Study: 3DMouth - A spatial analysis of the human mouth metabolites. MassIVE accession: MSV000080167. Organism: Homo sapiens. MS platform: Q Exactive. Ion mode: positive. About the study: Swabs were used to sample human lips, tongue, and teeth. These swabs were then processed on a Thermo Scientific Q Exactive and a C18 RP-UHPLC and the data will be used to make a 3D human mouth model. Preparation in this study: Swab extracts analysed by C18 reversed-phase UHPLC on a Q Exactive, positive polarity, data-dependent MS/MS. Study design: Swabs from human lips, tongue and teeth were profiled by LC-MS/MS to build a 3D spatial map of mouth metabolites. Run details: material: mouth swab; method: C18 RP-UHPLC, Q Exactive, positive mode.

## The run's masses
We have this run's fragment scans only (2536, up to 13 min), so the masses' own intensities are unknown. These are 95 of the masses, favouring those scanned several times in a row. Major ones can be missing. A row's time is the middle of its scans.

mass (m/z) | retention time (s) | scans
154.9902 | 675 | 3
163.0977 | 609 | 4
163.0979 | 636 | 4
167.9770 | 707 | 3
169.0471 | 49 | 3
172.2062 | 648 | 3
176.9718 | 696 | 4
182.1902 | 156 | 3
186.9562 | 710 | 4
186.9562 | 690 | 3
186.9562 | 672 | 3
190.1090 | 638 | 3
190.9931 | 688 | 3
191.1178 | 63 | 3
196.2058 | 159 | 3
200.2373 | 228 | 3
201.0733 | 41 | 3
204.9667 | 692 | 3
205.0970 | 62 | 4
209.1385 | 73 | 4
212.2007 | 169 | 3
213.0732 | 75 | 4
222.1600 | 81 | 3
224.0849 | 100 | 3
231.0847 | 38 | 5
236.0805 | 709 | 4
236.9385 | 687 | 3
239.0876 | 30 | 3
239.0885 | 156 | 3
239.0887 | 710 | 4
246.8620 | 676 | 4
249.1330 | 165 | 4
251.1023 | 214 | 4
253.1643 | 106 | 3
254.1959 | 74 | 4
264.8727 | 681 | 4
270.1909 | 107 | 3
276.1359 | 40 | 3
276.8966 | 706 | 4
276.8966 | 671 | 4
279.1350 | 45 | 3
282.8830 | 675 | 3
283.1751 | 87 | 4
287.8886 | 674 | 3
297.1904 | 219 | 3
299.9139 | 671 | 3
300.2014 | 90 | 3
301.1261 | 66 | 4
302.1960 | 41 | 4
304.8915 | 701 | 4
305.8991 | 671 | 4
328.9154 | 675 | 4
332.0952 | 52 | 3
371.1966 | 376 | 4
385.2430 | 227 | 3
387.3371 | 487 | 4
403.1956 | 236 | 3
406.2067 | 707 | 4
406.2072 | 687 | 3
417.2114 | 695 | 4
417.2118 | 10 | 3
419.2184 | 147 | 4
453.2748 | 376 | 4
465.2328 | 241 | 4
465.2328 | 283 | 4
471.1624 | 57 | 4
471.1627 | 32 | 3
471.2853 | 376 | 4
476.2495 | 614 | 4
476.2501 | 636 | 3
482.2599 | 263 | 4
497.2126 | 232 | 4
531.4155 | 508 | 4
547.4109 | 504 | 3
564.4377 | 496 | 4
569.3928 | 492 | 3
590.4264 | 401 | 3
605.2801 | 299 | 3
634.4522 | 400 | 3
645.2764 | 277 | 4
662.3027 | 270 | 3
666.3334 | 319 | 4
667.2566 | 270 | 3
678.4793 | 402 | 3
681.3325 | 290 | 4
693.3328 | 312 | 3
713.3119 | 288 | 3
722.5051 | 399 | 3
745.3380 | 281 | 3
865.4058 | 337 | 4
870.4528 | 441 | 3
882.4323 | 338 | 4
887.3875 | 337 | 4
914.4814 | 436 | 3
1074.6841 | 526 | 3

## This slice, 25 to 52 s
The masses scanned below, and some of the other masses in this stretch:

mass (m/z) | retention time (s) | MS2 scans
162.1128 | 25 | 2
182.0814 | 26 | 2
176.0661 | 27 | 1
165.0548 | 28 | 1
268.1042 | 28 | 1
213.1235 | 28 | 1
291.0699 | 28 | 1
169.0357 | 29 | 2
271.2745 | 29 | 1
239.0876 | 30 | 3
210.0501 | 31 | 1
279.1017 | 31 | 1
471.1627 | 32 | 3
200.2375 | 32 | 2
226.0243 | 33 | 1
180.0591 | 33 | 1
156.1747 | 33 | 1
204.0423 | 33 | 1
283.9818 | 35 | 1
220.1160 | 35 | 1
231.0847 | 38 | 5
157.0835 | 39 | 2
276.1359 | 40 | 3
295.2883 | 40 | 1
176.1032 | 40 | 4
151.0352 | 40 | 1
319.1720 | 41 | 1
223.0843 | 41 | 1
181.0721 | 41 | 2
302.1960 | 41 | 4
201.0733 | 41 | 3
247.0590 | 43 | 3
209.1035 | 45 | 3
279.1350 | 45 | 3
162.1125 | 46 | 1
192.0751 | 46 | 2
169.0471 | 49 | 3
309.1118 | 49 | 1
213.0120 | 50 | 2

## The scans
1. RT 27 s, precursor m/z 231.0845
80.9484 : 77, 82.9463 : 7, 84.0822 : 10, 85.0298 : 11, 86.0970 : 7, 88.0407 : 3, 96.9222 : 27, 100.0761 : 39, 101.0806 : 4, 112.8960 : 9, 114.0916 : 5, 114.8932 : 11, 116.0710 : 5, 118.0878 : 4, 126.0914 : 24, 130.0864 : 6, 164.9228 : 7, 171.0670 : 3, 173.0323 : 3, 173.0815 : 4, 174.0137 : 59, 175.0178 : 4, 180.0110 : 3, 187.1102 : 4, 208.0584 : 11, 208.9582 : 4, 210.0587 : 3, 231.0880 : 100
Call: Not annotated.

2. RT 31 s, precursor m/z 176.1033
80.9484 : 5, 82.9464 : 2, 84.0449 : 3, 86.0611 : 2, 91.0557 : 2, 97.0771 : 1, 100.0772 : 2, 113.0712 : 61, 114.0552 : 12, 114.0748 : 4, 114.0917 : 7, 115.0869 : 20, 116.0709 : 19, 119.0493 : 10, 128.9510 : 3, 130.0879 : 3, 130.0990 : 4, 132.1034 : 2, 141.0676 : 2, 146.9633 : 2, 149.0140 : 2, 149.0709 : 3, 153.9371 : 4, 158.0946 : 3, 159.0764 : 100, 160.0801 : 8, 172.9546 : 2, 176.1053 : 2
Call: Tentative: Citrulline (C6H13N3O3, [M+H]+), N=C(O)NCCCC(N)C(=O)O, or a close isomer.
Peaks: 86.0611 = C4H8NO+ (C2H6N2O2 lost) | 97.0771 = C5H9N2+ (CH5NO3 lost) | 113.0712 = C5H9N2O+ (CH5NO2 lost) | 114.0552 = C5H8NO2+ (CH6N2O lost) | 115.0869 = C5H11N2O+ (CH3NO2 lost) | 116.0709 = C5H10NO2+ (CH4N2O lost) | 159.0764 = C6H11N2O3+ (NH3 lost) | 176.1053 = C6H14N3O3+ (precursor)

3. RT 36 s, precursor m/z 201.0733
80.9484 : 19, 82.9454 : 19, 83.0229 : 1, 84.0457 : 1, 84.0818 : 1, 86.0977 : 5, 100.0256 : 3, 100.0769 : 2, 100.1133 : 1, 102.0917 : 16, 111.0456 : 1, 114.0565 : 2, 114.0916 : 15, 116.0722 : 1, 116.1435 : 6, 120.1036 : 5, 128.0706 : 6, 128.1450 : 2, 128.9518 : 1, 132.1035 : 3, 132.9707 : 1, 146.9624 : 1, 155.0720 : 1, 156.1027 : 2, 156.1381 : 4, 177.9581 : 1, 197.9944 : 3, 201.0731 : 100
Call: Low-mass fragments fit 83.0229 C3H3N2O+.

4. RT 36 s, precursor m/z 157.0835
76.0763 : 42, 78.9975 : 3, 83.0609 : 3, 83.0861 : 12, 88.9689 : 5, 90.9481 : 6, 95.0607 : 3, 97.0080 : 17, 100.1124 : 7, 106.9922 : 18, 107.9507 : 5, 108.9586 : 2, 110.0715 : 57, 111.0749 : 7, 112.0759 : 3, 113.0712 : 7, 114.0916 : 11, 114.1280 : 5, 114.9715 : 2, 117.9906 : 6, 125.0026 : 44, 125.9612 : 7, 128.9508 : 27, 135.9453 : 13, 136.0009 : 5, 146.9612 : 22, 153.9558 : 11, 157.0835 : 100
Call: Ion formula probably C6H14NaO3+. The call may need more than this one scan. Much of the strong signal is not assigned to this ion.

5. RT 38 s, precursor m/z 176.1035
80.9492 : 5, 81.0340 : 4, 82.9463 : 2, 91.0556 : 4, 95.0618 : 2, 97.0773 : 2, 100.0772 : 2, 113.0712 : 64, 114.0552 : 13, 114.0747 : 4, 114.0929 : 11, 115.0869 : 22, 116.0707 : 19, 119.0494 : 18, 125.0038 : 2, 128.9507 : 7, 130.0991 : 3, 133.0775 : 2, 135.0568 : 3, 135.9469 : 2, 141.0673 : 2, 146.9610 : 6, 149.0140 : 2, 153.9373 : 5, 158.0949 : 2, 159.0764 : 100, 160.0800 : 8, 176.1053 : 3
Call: Level 3: C6H13N3O3 | [M+H]+ | Citrulline or isomer | N=C(O)NCCCC(N)C(=O)O. Class: Carboxylic acids and derivatives.
Peaks: 97.0773 = C5H9N2+ (CH5NO3 lost) | 113.0712 = C5H9N2O+ (CH5NO2 lost) | 114.0552 = C5H8NO2+ (CH6N2O lost) | 115.0869 = C5H11N2O+ (CH3NO2 lost) | 116.0707 = C5H10NO2+ (CH4N2O lost) | 141.0673 = C6H9N2O2+ (H2O + NH3 lost) | 159.0764 = C6H11N2O3+ (NH3 lost) | 176.1053 = C6H14N3O3+ (precursor)

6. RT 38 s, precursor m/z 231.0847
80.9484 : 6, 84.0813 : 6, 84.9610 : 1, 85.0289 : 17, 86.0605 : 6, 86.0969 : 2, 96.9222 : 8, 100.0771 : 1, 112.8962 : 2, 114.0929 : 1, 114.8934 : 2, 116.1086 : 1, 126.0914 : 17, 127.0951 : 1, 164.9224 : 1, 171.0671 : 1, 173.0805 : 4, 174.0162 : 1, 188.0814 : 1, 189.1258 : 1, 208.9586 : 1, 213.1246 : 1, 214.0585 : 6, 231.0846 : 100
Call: Likely formula C9H12N4O2 ([M+Na]+, ion C9H12N4NaO2+). This scan alone may not settle the call.
Peaks: 84.0813 = C5H10N+ | 85.0289 = C4H5O2+ | 86.0605 = C4H8NO+ | 100.0771 = C5H10NO+ | 114.0929 = C6H12NO+ | 126.0914 = C7H12NO+ | 171.0671 = C9H7N4+ | 188.0814 = C8H11N3NaO+ (HNCO lost) | 214.0585 = C9H9N3NaO2+ (NH3 lost) | 231.0846 = C9H12N4NaO2+ (precursor)

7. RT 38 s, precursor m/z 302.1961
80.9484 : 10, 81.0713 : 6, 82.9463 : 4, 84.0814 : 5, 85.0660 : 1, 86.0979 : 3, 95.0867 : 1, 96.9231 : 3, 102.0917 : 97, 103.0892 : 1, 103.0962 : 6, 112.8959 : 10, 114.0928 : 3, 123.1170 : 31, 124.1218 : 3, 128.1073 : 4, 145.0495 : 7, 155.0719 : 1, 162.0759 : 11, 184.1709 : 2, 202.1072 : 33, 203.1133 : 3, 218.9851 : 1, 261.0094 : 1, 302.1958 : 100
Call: Tentatively CC1(C)CC(OC(=O)CCC(=O)O)CC(C)(C)N1CCO or a related isomer (C15H27NO5, [M+H]+).
Peaks: 81.0713 = C6H9+ | 84.0814 = C5H10N+ | 102.0917 = C5H12NO+ | 123.1170 = C9H15+ | 128.1073 = C7H14NO+ | 145.0495 = C6H9O4+ | 162.0759 = C6H12NO4+ | 202.1072 = C9H16NO4+ | 302.1958 = C15H28NO5+ (precursor)

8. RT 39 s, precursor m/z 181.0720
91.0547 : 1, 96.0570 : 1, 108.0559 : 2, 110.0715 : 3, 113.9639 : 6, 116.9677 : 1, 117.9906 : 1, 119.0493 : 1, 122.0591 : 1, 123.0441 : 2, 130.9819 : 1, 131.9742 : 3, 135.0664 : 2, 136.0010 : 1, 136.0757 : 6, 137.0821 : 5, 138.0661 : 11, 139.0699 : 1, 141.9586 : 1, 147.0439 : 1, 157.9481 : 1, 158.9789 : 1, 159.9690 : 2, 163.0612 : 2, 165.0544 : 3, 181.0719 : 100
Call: Likely formula C7H8N4O2 ([M+H]+, ion C7H9N4O2+).
Peaks: 108.0559 = C5H6N3+ (C2H3NO2 lost) | 110.0715 = C5H8N3+ (C2HNO2 lost) | 135.0664 = C6H7N4+ (CH2O2 lost) | 137.0821 = C6H9N4+ (CO2 lost) | 138.0661 = C6H8N3O+ (HNCO lost) | 163.0612 = C7H7N4O+ (H2O lost) | 181.0719 = C7H9N4O2+ (precursor)
Possible structures for C7H8N4O2 [M+H]+ (probability): Theobromine, Cn1cnc2c1c(=O)[nH]c(=O)n2C (0.36) | something else (0.64)

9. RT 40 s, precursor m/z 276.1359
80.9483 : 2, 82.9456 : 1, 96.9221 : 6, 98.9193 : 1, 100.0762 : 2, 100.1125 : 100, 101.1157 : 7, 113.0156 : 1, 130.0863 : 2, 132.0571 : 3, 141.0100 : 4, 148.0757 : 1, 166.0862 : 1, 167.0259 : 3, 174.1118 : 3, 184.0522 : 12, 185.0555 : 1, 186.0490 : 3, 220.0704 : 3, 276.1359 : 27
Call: Low-mass fragments fit 100.1125 C6H14N+. Candidate ion formulas, none certain: C12H23NO4P+ 0.23.

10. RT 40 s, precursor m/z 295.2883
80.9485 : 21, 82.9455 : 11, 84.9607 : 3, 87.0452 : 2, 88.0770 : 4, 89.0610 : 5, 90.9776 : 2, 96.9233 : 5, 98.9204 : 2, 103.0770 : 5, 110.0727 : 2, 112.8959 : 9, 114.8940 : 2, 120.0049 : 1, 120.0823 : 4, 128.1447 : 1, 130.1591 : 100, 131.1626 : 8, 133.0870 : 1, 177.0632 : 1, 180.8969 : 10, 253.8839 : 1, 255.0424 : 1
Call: Low-mass fragments fit 89.0610 C4H9O2+.

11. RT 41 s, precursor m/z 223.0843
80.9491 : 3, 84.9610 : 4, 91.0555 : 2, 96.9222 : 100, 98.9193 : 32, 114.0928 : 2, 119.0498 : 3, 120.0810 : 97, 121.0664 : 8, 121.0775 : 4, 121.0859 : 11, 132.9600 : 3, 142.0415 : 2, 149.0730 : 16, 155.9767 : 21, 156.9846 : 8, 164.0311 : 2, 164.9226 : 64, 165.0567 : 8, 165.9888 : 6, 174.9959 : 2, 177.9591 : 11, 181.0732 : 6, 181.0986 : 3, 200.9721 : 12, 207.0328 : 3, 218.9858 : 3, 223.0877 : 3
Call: Low-mass fragments fit 121.0664 C8H9O+, 120.0810 C8H10N+. Possible markers: 120.0810 (phenylalanine immonium).

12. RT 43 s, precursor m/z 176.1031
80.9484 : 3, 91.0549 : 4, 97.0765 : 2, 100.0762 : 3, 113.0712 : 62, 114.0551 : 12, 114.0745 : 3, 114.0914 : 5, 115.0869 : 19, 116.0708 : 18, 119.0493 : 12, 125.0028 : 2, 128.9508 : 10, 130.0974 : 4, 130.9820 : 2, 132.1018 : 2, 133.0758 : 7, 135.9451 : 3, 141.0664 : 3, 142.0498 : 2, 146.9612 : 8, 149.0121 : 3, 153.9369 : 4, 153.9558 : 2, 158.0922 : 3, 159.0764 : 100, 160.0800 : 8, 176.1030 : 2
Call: [M+H]+ of C6H13N3O3. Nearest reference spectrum Citrulline, N(CCCC(N)C(=O)O)C(=N)O; the fit is partial, so an isomer is as likely.
Peaks: 97.0765 = C5H9N2+ (CH5NO3 lost) | 113.0712 = C5H9N2O+ (CH5NO2 lost) | 114.0551 = C5H8NO2+ (CH6N2O lost) | 115.0869 = C5H11N2O+ (CH3NO2 lost) | 116.0708 = C5H10NO2+ (CH4N2O lost) | 141.0664 = C6H9N2O2+ (H2O + NH3 lost) | 159.0764 = C6H11N2O3+ (NH3 lost) | 176.1030 = C6H14N3O3+ (precursor)

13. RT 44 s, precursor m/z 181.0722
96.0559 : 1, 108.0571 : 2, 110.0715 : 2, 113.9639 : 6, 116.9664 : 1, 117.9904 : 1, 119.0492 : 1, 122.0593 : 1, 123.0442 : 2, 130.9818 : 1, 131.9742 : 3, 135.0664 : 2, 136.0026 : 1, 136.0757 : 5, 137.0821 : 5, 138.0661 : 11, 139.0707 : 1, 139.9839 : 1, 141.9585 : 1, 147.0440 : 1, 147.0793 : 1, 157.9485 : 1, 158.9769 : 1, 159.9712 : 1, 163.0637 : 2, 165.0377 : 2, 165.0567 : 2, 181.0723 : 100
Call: Likely formula C7H8N4O2 ([M+H]+, ion C7H9N4O2+).
Peaks: 96.0559 = C4H6N3+ (C3H3NO2 lost) | 110.0715 = C5H8N3+ (C2HNO2 lost) | 135.0664 = C6H7N4+ (CH2O2 lost) | 137.0821 = C6H9N4+ (CO2 lost) | 138.0661 = C6H8N3O+ (HNCO lost) | 181.0723 = C7H9N4O2+ (precursor)
Possible structures for C7H8N4O2 [M+H]+ (probability): Theobromine, Cn1cnc2c1c(=O)[nH]c(=O)n2C (0.36) | something else (0.64)

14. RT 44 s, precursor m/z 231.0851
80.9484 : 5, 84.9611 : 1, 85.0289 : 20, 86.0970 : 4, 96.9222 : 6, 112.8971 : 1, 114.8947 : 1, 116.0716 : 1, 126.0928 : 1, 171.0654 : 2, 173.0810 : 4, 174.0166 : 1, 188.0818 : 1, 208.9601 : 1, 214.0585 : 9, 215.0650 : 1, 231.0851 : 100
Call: Likely formula C9H12N4O2 ([M+Na]+, ion C9H12N4NaO2+). This scan alone may not settle the call.
Peaks: 85.0289 = C4H5O2+ | 126.0928 = C7H12NO+ | 171.0654 = C7H8N4Na+ (C2H4O2 lost) | 214.0585 = C9H9N3NaO2+ (NH3 lost) | 231.0851 = C9H12N4NaO2+ (precursor)

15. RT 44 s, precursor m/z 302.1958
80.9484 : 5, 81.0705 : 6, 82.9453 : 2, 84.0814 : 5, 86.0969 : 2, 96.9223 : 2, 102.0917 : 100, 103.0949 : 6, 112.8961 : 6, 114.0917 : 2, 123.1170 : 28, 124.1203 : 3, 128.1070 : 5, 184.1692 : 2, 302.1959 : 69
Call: Tentatively CC1(C)CC(OC(=O)CCC(=O)O)CC(C)(C)N1CCO (C15H27NO5, [M+H]+).
Peaks: 81.0705 = C6H9+ | 84.0814 = C5H10N+ | 102.0917 = C5H12NO+ | 123.1170 = C9H15+ | 128.1070 = C7H14NO+ | 302.1959 = C15H28NO5+ (precursor)
Possible structures for C15H27NO5 [M+H]+ (probability): CC1(C)CC(OC(=O)CCC(=O)O)CC(C)(C)N1CCO (0.65) | CC1(C)CC(O)CC(C)(C)N1CCOC(=O)CCC(=O)O (0.05) | CCON1C(C)(C)CC(OC(=O)CCC(=O)O)CC1(C)C (0.04) | CC(O)N1C(C)(C)CC(OC(=O)CCC(=O)O)CC1(C)C (0.03) | something else (0.23)

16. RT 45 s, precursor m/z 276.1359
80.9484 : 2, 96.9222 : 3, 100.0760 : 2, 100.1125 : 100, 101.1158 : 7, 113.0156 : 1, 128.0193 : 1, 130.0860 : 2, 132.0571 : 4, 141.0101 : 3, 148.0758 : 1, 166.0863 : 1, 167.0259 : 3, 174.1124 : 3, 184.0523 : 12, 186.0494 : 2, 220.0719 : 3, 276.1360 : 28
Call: Low-mass fragments fit 100.1125 C6H14N+. Candidate ion formulas, none certain: C12H23NO4P+ 0.37.

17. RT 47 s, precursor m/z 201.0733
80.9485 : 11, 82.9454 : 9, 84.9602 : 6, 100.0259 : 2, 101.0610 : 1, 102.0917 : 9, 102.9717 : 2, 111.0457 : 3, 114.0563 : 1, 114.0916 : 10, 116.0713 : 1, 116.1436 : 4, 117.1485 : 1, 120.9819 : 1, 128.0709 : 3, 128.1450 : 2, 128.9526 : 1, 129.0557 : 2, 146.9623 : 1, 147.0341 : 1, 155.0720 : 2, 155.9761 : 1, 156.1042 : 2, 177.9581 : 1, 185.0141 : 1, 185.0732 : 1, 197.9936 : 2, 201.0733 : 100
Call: Ion formula probably C7H14NaO5+. The call may need more than this one scan.

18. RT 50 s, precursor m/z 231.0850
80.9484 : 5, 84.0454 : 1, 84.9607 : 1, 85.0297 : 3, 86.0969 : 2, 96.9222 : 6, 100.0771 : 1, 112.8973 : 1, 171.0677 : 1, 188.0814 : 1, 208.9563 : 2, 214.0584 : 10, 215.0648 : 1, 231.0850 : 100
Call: Ion formula probably C9H12N4NaO2+. This scan alone may not settle the call.

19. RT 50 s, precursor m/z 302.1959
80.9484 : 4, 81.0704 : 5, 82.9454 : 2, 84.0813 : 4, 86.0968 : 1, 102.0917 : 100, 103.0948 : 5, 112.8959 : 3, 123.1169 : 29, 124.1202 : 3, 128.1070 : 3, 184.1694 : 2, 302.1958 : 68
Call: Tentatively CC1(C)CC(OC(=O)CCC(=O)O)CC(C)(C)N1CCO (C15H27NO5, [M+H]+).
Peaks: 81.0704 = C6H9+ | 84.0813 = C5H10N+ | 102.0917 = C5H12NO+ | 123.1169 = C9H15+ | 302.1958 = C15H28NO5+ (precursor)
Possible structures for C15H27NO5 [M+H]+ (probability): CC1(C)CC(OC(=O)CCC(=O)O)CC(C)(C)N1CCO (0.66) | CC1(C)CC(O)CC(C)(C)N1CCOC(=O)CCC(=O)O (0.05) | CCON1C(C)(C)CC(OC(=O)CCC(=O)O)CC1(C)C (0.04) | CC(O)N1C(C)(C)CC(OC(=O)CCC(=O)O)CC1(C)C (0.03) | something else (0.22)

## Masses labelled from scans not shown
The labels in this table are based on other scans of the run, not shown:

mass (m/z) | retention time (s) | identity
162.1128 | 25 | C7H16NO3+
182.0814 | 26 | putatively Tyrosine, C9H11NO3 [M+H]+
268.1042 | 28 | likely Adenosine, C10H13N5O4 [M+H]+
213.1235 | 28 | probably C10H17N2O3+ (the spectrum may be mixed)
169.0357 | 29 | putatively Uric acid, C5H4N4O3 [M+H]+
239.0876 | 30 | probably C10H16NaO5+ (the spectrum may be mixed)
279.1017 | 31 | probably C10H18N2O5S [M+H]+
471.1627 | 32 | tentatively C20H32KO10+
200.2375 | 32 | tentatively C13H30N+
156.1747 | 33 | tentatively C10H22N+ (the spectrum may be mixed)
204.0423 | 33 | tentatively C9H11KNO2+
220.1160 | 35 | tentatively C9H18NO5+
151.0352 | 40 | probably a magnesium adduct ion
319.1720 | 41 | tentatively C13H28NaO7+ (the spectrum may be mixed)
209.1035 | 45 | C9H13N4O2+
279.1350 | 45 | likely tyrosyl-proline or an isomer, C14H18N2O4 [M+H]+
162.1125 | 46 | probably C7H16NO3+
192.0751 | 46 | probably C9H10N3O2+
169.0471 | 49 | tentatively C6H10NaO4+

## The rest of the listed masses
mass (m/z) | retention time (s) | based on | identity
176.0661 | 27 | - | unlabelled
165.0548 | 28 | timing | probably [M+H-NH3]+ of the molecule that gives 182.0814 (putatively Tyrosine)
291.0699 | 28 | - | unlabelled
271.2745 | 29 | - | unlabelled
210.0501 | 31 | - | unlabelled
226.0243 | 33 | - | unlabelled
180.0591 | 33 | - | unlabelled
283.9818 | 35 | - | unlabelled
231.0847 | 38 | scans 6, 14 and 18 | probably C9H12N4O2 [M+Na]+
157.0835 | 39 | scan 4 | tentatively C6H14NaO3+ (the spectrum may be mixed)
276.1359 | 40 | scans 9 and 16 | unlabelled
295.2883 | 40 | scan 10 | unlabelled
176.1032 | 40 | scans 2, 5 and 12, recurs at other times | tentatively Citrulline or an isomer, C6H13N3O3 [M+H]+ (perhaps background, or a peak's tail)
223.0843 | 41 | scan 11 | unlabelled
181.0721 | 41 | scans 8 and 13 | probably C7H8N4O2 [M+H]+
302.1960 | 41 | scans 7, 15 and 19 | tentatively CC1(C)CC(OC(=O)CCC(=O)O)CC(C)(C)N1CCO or an isomer, C15H27NO5 [M+H]+, usually a lab contaminant
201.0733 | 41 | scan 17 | tentatively C7H14NaO5+
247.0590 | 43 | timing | probably [M+K]+ of the molecule that gives 231.0847 (C9H12N4O2)
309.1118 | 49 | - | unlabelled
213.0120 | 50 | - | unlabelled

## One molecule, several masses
- At 26 s, 2 masses probably come from one molecule, putatively Tyrosine (C9H11NO3): 182.0814 [M+H]+ and 165.0548 [M+H-NH3]+.
- At 38 s, 2 masses probably come from one molecule, C9H12N4O2: 231.0847 [M+Na]+ and 247.0590 [M+K]+.